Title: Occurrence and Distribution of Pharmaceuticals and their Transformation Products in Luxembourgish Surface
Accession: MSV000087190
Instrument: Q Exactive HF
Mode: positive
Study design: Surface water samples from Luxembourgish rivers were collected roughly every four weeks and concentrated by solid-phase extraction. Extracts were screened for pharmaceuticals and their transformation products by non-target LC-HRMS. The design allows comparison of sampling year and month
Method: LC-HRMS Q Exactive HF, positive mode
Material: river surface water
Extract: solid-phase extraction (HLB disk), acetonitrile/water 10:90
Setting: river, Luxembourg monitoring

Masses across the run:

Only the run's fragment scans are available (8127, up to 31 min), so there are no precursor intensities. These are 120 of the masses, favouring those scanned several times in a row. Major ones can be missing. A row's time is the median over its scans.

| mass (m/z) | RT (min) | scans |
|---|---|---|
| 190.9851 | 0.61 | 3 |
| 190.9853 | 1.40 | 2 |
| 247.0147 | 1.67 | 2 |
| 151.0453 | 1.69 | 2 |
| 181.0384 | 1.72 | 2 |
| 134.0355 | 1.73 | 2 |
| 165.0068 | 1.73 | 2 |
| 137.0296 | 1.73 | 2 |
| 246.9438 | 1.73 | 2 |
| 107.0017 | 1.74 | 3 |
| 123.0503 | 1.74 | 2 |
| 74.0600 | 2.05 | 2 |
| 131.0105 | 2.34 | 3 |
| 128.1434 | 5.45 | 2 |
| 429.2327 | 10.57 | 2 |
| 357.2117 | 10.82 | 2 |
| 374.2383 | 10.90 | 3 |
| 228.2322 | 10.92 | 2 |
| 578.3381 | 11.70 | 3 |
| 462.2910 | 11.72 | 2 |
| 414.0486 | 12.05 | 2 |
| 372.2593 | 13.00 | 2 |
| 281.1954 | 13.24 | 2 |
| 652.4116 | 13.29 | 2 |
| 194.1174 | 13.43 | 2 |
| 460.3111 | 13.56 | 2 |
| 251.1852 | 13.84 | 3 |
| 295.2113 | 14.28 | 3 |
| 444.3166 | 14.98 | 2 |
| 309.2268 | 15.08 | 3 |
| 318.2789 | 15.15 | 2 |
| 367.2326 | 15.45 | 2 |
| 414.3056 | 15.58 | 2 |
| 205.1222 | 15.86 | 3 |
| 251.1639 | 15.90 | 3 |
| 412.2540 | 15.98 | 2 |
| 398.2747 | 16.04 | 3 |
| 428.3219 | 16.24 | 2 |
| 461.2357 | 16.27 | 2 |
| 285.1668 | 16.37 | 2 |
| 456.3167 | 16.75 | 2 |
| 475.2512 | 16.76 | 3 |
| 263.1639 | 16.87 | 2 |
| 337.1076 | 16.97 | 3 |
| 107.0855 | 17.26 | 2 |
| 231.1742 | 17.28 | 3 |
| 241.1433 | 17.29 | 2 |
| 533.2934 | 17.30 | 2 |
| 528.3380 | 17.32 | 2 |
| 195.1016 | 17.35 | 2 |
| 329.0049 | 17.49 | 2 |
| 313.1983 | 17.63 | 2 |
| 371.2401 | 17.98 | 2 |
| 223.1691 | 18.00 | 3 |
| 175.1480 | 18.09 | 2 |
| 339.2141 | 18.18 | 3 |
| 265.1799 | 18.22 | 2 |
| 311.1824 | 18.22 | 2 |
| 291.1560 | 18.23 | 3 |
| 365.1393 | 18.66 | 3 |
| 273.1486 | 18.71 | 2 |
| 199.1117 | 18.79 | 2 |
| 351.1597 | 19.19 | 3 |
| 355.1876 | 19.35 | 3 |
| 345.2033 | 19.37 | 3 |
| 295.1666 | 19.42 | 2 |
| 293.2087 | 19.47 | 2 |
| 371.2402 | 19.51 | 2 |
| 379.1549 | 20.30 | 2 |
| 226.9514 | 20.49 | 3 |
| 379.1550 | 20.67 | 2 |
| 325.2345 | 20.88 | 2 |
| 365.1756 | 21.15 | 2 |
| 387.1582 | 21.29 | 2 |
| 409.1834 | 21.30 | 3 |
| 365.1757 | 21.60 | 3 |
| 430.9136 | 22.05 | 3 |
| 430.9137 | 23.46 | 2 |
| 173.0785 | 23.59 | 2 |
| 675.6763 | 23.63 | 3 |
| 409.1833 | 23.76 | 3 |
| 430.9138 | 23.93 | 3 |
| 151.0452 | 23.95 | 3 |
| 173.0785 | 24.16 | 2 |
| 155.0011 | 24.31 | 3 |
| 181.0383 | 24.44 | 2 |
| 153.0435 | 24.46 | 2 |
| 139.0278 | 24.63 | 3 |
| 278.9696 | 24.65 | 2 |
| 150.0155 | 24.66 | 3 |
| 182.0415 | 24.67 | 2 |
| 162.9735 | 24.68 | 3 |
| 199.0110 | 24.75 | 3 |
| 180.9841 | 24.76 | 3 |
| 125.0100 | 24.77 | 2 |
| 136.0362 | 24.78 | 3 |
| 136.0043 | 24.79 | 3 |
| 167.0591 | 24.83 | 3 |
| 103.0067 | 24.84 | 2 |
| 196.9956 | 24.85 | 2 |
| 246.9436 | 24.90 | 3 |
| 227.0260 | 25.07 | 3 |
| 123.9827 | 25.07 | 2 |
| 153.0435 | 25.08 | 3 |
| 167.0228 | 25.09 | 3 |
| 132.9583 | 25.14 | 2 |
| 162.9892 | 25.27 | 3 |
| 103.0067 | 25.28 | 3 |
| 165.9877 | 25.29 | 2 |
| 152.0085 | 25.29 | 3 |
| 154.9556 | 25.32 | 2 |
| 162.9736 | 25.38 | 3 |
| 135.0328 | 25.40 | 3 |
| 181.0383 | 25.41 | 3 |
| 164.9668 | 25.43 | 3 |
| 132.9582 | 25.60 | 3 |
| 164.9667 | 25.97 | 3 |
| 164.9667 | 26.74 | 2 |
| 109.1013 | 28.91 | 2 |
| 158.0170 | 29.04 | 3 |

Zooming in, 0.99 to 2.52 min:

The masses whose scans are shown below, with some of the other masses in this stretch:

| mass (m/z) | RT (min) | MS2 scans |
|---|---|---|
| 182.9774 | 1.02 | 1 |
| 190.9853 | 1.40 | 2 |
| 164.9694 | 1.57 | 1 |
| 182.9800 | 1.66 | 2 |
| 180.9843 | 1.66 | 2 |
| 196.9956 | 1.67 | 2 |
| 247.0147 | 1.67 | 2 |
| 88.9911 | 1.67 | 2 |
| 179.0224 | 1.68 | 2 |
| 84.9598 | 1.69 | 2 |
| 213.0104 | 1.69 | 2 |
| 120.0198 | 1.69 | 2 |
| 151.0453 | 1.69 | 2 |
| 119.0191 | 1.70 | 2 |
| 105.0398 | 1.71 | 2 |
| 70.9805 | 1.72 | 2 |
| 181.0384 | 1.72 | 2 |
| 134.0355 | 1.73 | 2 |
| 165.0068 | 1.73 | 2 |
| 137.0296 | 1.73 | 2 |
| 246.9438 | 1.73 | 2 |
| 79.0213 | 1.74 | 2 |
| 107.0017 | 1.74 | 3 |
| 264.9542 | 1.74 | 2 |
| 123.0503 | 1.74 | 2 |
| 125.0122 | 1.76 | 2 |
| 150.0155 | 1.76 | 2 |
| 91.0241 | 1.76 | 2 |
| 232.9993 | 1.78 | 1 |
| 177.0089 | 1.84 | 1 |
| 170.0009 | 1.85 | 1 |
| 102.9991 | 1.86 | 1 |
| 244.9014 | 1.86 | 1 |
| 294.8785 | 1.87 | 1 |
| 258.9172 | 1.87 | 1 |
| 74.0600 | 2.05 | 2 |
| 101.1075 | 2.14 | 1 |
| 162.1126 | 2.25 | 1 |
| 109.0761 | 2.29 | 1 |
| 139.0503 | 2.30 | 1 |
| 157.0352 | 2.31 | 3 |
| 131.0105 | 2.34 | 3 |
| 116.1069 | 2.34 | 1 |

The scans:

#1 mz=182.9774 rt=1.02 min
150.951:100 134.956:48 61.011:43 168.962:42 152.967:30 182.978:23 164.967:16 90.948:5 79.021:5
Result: Likely inorganic or metal-containing ion.

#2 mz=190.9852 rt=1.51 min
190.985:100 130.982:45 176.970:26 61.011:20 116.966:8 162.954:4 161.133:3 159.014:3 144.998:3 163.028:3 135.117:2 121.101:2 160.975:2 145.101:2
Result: Likely inorganic or metal-containing ion.

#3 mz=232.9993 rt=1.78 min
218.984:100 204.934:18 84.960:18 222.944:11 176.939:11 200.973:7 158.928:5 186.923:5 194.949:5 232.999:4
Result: Likely inorganic or metal-containing ion.

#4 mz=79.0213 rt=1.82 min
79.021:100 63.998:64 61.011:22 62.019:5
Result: Precursor loses H2O to 61.011. [M+H]+ of C2H6OS: Dimethyl sulfoxide, C[S+](C)[O-].
Structure candidates for C2H6OS [M+H]+, most likely first: Dimethyl sulfoxide, C[S+](C)[O-] (90%); other (10%)

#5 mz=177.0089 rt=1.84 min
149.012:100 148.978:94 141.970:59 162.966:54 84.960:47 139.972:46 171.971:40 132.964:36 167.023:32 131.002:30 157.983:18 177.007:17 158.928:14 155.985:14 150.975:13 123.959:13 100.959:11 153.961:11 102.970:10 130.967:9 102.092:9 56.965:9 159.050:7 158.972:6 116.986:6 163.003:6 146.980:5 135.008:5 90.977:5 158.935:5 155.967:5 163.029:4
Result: Likely inorganic or metal-containing ion.

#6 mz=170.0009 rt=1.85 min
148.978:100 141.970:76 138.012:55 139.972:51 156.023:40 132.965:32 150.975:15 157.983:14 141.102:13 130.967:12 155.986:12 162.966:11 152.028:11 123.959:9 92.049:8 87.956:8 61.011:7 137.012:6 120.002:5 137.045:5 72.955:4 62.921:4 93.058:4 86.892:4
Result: Likely inorganic or metal-containing ion.

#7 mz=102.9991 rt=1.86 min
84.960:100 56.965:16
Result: Likely inorganic or metal-containing ion.

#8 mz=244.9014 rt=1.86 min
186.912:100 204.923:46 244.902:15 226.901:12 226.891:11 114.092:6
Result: Likely inorganic or metal-containing ion.

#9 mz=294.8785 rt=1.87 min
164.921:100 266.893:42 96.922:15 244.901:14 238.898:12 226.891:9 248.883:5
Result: Likely inorganic or metal-containing ion.

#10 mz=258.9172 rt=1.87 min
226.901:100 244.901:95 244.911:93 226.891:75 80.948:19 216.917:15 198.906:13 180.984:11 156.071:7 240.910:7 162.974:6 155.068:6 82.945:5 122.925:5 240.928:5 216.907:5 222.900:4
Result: Likely inorganic or metal-containing ion.

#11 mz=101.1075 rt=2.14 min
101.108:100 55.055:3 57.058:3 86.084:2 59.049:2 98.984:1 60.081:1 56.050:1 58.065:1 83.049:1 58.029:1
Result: The ion is C5H13N2+.

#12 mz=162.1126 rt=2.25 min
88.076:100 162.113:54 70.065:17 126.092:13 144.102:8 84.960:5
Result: The ion is C7H16NO3+. Likely class: Carboxylic acids and derivatives.

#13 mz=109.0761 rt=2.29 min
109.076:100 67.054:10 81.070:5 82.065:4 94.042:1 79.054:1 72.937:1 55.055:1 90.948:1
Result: The ion is C6H9N2+. Likely class: Diazines.

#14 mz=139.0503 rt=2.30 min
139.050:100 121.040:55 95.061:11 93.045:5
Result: Urocanic acid, C6H6N2O2, [M+H]+, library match (level 2). SMILES O=C(O)C=Cc1cnc[nH]1. Belongs to Organoheterocyclic compounds / Azoles.

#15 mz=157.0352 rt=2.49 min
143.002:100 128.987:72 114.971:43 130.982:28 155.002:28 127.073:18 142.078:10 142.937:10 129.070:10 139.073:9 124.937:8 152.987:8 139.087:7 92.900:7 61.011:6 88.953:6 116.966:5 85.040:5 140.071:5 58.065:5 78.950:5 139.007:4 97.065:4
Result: Ion formula probably C4H13O2S2+. This ion alone may not settle the call.

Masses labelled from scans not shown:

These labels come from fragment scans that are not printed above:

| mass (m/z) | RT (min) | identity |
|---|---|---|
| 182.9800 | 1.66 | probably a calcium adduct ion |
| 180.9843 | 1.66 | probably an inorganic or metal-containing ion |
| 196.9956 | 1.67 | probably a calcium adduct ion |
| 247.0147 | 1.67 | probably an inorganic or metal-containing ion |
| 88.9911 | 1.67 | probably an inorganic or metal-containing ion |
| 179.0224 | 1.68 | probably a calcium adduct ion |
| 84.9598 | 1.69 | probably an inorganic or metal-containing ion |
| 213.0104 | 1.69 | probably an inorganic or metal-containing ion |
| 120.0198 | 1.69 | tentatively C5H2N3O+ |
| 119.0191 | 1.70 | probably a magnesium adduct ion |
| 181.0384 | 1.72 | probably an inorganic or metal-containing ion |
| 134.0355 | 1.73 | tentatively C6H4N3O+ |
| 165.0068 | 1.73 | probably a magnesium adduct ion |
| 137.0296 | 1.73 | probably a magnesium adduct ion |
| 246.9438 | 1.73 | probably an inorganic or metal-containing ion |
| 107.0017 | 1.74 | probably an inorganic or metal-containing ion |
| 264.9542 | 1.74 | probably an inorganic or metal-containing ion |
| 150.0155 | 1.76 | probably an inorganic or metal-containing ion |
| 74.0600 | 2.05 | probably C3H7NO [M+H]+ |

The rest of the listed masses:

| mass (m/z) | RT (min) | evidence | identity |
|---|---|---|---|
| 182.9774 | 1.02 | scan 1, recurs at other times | probably an inorganic or metal-containing ion (perhaps background, or a peak's tail) |
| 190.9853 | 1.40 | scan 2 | probably an inorganic or metal-containing ion |
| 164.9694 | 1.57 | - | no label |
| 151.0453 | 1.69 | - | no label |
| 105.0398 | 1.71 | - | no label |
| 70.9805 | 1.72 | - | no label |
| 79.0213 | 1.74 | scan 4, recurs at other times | Dimethyl sulfoxide, C2H6OS [M+H]+, usually a lab contaminant (perhaps background, or a peak's tail) |
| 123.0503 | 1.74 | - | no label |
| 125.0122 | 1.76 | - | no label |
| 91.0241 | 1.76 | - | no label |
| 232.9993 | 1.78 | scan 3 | probably an inorganic or metal-containing ion |
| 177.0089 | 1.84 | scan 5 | probably an inorganic or metal-containing ion |
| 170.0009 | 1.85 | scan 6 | probably an inorganic or metal-containing ion |
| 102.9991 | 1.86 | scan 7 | probably an inorganic or metal-containing ion |
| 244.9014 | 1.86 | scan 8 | probably an inorganic or metal-containing ion |
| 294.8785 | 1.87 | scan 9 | probably an inorganic or metal-containing ion |
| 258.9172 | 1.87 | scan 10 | probably an inorganic or metal-containing ion |
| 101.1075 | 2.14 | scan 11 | C5H13N2+ |
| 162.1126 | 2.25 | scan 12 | C7H16NO3+ |
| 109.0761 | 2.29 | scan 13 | C6H9N2+ |
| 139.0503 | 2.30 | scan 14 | putatively Urocanic acid, C6H6N2O2 [M+H]+ |
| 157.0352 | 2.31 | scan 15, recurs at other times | tentatively C4H13O2S2+ (perhaps background, or a peak's tail) |
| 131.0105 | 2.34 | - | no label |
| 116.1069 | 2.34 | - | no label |